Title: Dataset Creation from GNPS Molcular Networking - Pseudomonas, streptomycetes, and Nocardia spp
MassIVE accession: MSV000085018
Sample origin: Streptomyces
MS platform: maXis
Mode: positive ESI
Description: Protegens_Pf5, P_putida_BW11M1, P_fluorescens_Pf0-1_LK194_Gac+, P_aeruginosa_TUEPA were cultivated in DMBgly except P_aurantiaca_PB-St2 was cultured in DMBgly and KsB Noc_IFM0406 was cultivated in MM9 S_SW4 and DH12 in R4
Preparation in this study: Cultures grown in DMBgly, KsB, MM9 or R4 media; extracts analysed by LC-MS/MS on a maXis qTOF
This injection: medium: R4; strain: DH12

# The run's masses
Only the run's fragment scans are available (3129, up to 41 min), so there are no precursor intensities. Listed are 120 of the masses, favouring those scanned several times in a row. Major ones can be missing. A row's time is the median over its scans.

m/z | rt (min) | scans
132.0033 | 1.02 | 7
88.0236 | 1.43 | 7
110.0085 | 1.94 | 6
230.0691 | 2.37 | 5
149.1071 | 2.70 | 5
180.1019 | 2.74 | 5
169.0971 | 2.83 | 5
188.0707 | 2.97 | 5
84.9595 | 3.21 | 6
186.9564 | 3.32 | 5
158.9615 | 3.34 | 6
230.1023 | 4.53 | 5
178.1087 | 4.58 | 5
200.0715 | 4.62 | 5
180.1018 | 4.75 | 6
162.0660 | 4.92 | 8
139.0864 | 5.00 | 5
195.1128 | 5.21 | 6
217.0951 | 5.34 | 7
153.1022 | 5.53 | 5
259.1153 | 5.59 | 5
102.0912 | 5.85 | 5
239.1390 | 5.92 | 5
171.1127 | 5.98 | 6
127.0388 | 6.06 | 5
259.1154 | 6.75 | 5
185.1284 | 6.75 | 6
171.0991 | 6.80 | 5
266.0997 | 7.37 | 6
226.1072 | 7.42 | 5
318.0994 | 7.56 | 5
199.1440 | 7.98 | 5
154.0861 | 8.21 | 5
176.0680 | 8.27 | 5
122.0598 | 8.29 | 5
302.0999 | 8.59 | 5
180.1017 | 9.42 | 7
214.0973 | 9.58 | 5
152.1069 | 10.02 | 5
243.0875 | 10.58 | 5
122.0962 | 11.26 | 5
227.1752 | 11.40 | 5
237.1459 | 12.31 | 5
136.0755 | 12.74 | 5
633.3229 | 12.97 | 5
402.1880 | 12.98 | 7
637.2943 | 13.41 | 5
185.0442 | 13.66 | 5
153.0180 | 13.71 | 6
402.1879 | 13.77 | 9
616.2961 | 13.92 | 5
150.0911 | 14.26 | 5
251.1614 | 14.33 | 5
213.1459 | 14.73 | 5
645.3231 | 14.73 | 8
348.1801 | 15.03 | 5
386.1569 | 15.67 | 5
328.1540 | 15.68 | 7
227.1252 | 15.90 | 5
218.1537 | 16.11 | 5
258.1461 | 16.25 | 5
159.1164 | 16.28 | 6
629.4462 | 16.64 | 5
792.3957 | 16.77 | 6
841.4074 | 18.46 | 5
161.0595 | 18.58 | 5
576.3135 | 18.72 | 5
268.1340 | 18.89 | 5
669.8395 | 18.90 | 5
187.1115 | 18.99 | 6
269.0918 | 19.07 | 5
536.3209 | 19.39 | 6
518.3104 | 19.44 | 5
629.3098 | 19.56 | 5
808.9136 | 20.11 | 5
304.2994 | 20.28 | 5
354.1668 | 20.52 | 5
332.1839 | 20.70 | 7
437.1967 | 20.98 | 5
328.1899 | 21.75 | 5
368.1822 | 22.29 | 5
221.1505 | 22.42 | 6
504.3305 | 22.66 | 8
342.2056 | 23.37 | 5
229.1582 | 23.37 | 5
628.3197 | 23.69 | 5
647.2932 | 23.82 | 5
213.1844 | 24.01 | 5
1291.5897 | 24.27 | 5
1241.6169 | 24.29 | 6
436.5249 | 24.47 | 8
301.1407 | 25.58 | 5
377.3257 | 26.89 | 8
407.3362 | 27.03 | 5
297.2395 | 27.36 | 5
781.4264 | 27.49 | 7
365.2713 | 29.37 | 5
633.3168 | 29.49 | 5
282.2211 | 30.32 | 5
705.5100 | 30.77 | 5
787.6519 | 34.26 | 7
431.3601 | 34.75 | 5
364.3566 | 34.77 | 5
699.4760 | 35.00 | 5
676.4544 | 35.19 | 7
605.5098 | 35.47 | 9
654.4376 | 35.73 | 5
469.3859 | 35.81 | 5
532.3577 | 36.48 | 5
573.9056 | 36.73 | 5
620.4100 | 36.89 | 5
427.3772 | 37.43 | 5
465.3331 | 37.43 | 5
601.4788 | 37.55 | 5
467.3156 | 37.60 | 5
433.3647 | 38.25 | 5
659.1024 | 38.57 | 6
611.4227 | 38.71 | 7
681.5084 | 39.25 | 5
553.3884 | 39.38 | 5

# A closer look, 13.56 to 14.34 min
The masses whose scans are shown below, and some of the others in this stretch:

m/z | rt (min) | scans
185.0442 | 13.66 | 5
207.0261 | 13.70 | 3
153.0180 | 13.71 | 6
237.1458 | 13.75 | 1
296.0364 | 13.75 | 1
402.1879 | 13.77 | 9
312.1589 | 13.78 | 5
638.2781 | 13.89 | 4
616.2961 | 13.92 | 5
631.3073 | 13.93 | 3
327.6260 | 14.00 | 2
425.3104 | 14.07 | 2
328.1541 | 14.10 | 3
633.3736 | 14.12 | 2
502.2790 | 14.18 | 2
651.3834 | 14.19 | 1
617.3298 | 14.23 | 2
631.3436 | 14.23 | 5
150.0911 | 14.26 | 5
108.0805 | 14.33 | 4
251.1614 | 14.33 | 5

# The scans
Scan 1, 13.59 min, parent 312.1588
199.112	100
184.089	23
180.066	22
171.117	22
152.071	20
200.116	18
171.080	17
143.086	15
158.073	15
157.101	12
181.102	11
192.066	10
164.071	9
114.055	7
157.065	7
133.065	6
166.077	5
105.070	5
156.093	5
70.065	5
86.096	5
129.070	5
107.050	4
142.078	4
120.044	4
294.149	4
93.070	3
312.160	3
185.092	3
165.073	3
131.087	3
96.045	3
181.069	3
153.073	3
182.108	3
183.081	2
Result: The ion is C19H22NO3+.
Peaks:
312.160: C19H22NO3+ precursor
199.112: C14H15O+
192.066: C10H10NO3+
184.089: C13H12O+•
181.102: C14H13+
180.066: C9H10NO3+
171.117: C13H15+
171.080: C12H11O+
164.071: C9H10NO2+
158.073: C11H10O+•
157.101: C12H13+
157.065: C11H9O+
152.071: C8H10NO2+
143.086: C11H11+
133.065: C9H9O+
129.070: C10H9+
114.055: C5H8NO2+
107.050: C7H7O+
105.070: C8H9+
86.096: C5H12N+
70.065: C4H8N+

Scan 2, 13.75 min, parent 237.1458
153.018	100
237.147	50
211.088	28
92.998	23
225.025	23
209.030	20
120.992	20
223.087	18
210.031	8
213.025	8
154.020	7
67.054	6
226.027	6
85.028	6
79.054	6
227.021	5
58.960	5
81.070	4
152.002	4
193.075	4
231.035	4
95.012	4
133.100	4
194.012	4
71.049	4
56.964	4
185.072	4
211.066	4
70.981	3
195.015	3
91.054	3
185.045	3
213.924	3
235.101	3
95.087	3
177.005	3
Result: Best ion formula, uncertain: C12H22NaO3+. This spectrum alone may not be enough to confirm it. Much of the strong signal is not assigned to this ion.

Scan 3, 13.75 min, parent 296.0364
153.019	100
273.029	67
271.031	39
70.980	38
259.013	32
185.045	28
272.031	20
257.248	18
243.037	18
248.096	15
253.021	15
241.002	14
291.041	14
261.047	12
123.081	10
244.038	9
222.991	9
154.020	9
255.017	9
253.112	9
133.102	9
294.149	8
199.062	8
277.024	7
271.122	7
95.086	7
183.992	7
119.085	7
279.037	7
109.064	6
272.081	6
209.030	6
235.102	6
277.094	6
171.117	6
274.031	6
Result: By mass alone: 95.086 C7H11+.

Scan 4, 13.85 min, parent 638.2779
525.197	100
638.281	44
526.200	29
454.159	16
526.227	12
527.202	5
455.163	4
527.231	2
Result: Best ion formula, uncertain: C30H41N5NaO9+.
Peaks:
638.281: C30H41N5NaO9+ precursor
526.227: C24H33N5NaO7+

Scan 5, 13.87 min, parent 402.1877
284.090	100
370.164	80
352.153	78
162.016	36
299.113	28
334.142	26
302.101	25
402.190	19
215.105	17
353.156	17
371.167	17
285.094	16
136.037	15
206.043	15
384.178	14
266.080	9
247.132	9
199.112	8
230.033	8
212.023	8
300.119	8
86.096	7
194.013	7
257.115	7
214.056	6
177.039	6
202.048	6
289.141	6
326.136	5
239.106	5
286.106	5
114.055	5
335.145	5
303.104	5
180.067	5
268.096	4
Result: Likely formula C20H29NO6 ([M+Na]+, ion C20H29NNaO6+).
Peaks:
402.190: C20H29NNaO6+ precursor
384.178: C20H27NNaO5+
370.164: C19H25NNaO5+
326.136: C17H21NNaO4+
302.101: C14H17NNaO5+
299.113: C15H18NNaO4+•
289.141: C15H22NaO4+
286.106: C14H17NNaO4+
284.090: C14H15NNaO4+
268.096: C14H15NNaO3+
257.115: C14H18NaO3+
215.105: C12H16NaO2+
206.043: C8H9NNaO4+
202.048: C9H9NNaO3+
199.112: C14H15O+
180.067: C9H10NO3+
177.039: C6H9O6+
162.016: C6H5NNaO3+
136.037: C5H7NNaO2+
114.055: C5H8NO2+
86.096: C5H12N+

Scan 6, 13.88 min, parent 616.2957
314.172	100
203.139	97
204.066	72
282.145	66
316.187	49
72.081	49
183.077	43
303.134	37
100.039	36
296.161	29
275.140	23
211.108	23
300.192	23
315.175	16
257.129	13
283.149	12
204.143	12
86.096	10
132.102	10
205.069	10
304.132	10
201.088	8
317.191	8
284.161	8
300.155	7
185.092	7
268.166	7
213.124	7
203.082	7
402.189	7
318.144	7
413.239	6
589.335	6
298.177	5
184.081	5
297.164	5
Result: By mass alone: 132.102 C6H14NO2+, 100.039 C4H6NO2+, 86.096 C5H12N+, 72.081 C4H10N+.

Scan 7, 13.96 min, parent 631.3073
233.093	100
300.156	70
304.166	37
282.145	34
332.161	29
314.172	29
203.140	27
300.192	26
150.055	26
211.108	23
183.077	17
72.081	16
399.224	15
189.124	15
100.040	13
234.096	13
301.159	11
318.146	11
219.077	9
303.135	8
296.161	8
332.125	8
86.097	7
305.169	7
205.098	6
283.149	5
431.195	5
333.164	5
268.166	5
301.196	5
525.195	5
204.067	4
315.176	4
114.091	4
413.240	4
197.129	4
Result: Likely formula C30H42N6O9 ([M+H]+, ion C30H43N6O9+).
Peaks:
413.240: C19H33N4O6+
399.224: C18H31N4O6+
332.161: C17H22N3O4+
332.125: C16H18N3O5+
318.146: C16H20N3O4+
314.172: C14H24N3O5+
304.166: C16H22N3O3+
300.192: C14H26N3O4+
300.156: C13H22N3O5+
296.161: C14H22N3O4+
282.145: C13H20N3O4+
268.166: C13H22N3O3+
233.093: C12H13N2O3+
219.077: C11H11N2O3+
211.108: C10H15N2O3+
205.098: C11H13N2O2+
204.067: C11H10NO3+
203.140: C9H19N2O3+
197.129: C10H17N2O2+
189.124: C8H17N2O3+
183.077: C8H11N2O3+
150.055: C8H8NO2+
114.091: C6H12NO+
100.040: C4H6NO2+
86.097: C5H12N+
72.081: C4H10N+

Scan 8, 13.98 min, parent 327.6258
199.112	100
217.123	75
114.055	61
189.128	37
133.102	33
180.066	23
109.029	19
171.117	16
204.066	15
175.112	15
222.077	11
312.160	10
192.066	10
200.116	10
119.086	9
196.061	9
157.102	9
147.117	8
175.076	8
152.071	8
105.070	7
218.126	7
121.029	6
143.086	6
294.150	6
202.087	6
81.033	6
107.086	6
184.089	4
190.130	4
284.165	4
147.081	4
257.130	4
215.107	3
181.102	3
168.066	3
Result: By mass alone: 119.086 C9H11+, 114.055 C5H8NO2+, 109.029 C6H5O2+, 107.086 C8H11+, 105.070 C8H9+, 81.033 C5H5O+.

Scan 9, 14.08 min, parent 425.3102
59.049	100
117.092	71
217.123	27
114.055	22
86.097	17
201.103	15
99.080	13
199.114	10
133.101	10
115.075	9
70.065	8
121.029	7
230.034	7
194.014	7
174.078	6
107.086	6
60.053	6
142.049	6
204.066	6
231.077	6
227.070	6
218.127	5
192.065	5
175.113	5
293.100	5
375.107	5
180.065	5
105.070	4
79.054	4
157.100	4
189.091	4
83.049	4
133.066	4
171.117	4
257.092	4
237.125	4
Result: By mass alone: 133.101 C10H13+, 117.092 C6H13O2+, 114.055 C5H8NO2+, 107.086 C8H11+, 86.097 C5H12N+, 70.065 C4H8N+, 59.049 C3H7O+.

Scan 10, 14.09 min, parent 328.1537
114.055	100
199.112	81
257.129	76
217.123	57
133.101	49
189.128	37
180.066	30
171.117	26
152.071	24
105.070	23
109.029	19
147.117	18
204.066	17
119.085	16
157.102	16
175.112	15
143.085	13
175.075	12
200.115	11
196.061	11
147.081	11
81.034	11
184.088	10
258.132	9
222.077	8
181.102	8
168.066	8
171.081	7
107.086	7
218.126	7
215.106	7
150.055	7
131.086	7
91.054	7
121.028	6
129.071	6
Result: The ion is C19H22NO4+.
Peaks:
222.077: C11H12NO4+
217.123: C14H17O2+
215.106: C14H15O2+
204.066: C11H10NO3+
199.112: C14H15O+
196.061: C9H10NO4+
189.128: C13H17O+
181.102: C14H13+
180.066: C9H10NO3+
175.112: C12H15O+
175.075: C11H11O2+
171.117: C13H15+
171.081: C12H11O+
168.066: C8H10NO3+
157.102: C12H13+
152.071: C8H10NO2+
150.055: C8H8NO2+
147.117: C11H15+
147.081: C10H11O+
143.085: C11H11+
133.101: C10H13+
131.086: C10H11+
129.071: C10H9+
121.028: C7H5O2+
119.085: C9H11+
114.055: C5H8NO2+
109.029: C6H5O2+
107.086: C8H11+
105.070: C8H9+
91.054: C7H7+
81.034: C5H5O+

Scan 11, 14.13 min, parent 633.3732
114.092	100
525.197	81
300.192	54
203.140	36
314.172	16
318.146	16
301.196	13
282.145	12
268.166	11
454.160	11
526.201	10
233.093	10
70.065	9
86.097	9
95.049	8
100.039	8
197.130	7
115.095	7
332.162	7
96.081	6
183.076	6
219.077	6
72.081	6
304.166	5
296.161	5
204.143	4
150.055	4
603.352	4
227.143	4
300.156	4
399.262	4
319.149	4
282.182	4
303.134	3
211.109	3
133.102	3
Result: By mass alone: 114.092 C6H12NO+, 100.039 C4H6NO2+, 96.081 C6H10N+, 95.049 C6H7O+, 86.097 C5H12N+, 72.081 C4H10N+, 70.065 C4H8N+.

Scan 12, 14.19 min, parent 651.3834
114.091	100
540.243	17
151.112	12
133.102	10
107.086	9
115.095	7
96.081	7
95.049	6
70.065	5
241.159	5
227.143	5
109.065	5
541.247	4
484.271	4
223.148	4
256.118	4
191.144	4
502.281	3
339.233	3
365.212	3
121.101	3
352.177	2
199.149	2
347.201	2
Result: Candidate ion formulas, none certain: C34H55N2O10+, score 0.11. By mass alone: 151.112 C10H15O+, 133.102 C10H13+, 114.091 C6H12NO+, 107.086 C8H11+, 96.081 C6H10N+, 95.049 C6H7O+, 70.065 C4H8N+.

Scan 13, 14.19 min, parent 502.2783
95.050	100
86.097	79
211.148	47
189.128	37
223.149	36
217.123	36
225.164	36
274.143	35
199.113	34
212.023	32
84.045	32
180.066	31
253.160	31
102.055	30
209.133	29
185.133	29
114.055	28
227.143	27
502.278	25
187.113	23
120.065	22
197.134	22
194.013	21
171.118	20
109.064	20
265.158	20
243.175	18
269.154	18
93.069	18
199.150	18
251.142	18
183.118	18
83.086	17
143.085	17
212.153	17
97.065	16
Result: Best ion formula, uncertain: C28H40NO7+.
Peaks:
502.278: C28H40NO7+ precursor
274.143: C16H20NO3+
269.154: C18H21O2+
253.160: C18H21O+
243.175: C17H23O+
227.143: C16H19O+
225.164: C17H21+
223.149: C17H19+
217.123: C14H17O2+
211.148: C16H19+
209.133: C16H17+
199.113: C14H15O+
197.134: C15H17+
189.128: C13H17O+
187.113: C13H15O+
185.133: C14H17+
183.118: C14H15+
180.066: C9H10NO3+
171.118: C13H15+
143.085: C11H11+
120.065: C4H10NO3+
114.055: C5H8NO2+
109.064: C7H9O+
102.055: C4H8NO2+
97.065: C6H9O+
95.050: C6H7O+
93.069: C7H9+
86.097: C5H12N+
84.045: C4H6NO+
83.086: C6H11+

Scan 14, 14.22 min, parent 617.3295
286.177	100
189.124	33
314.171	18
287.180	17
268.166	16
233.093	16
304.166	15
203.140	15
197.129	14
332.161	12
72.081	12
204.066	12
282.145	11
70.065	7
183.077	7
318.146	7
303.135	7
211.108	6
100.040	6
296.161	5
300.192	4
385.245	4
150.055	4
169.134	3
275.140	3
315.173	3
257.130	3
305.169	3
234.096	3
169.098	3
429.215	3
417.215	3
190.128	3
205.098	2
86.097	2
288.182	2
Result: By mass alone: 100.040 C4H6NO2+, 72.081 C4H10N+, 70.065 C4H8N+.

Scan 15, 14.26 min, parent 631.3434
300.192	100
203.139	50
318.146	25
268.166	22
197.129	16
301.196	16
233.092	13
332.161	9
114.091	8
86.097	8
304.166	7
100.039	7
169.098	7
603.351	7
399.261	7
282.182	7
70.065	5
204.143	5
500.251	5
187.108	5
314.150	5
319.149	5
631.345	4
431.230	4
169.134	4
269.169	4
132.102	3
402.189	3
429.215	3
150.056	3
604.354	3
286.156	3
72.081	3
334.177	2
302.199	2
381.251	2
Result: [M+H]+ of C31H46N6O8; a weak lead is Cc1ccc(C(=O)NC2C(=O)NC(C(C)C)C(=O)N3CCCC3C(=O)N(C)CC(=O)N(C)C(C(C)C)C(=O)OC2C)c(N)c1O or something close to it. Likely class: Peptidomimetics.
Peaks:
631.345: C31H47N6O8+ precursor
603.351: C30H47N6O7+
500.251: C25H34N5O6+
431.230: C22H31N4O5+
399.261: C19H35N4O5+
332.161: C17H22N3O4+
318.146: C16H20N3O4+
314.150: C17H20N3O3+
304.166: C16H22N3O3+
300.192: C14H26N3O4+
282.182: C14H24N3O3+
268.166: C13H22N3O3+
233.092: C12H13N2O3+
203.139: C9H19N2O3+
197.129: C10H17N2O2+
187.108: C8H15N2O3+
169.098: C8H13N2O2+
114.091: C6H12NO+
100.039: C4H6NO2+
86.097: C5H12N+
70.065: C4H8N+

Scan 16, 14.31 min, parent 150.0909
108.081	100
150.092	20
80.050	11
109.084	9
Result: Tentatively 5-acetyl-2,3-dihydro-1H-pyrrolizine, CC(=O)c1ccc2n1CCC2 (C9H11NO, [M+H]+).
Peaks:
150.092: C9H12NO+ precursor
108.081: C7H10N+
80.050: C5H6N+
Chance of each structure for C9H11NO [M+H]+:
5-acetyl-2,3-dihydro-1H-pyrrolizine, CC(=O)c1ccc2n1CCC2 (0.51)
none of these (0.49)

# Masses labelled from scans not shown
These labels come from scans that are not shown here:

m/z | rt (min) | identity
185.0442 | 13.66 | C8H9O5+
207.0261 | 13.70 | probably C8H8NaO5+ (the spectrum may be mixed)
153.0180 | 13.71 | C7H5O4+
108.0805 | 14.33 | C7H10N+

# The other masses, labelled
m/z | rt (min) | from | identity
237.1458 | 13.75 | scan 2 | tentatively C12H22NaO3+ (the spectrum may be mixed)
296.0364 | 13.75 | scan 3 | unlabelled
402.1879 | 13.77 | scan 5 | probably C20H29NO6 [M+Na]+
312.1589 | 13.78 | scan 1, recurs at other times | C19H22NO3+ (perhaps background, or a peak's tail)
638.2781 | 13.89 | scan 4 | tentatively C30H41N5NaO9+
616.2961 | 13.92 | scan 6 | unlabelled
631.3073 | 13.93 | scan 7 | probably C30H42N6O9 [M+H]+
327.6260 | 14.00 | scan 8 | unlabelled
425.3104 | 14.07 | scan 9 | unlabelled
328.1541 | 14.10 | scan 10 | C19H22NO4+
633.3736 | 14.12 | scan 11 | unlabelled
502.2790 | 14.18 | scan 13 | tentatively C28H40NO7+
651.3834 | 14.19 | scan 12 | unlabelled
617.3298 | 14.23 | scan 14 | unlabelled
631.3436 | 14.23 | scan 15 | tentatively Cc1ccc(C(=O)NC2C(=O)NC(C(C)C)C(=O)N3CCCC3C(=O)N(C)CC(=O)N(C)C(C(C)C)C(=O)OC2C)c(N)c1O or an isomer, C31H46N6O8 [M+H]+
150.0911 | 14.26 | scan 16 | tentatively 5-acetyl-2,3-dihydro-1H-pyrrolizine, C9H11NO [M+H]+
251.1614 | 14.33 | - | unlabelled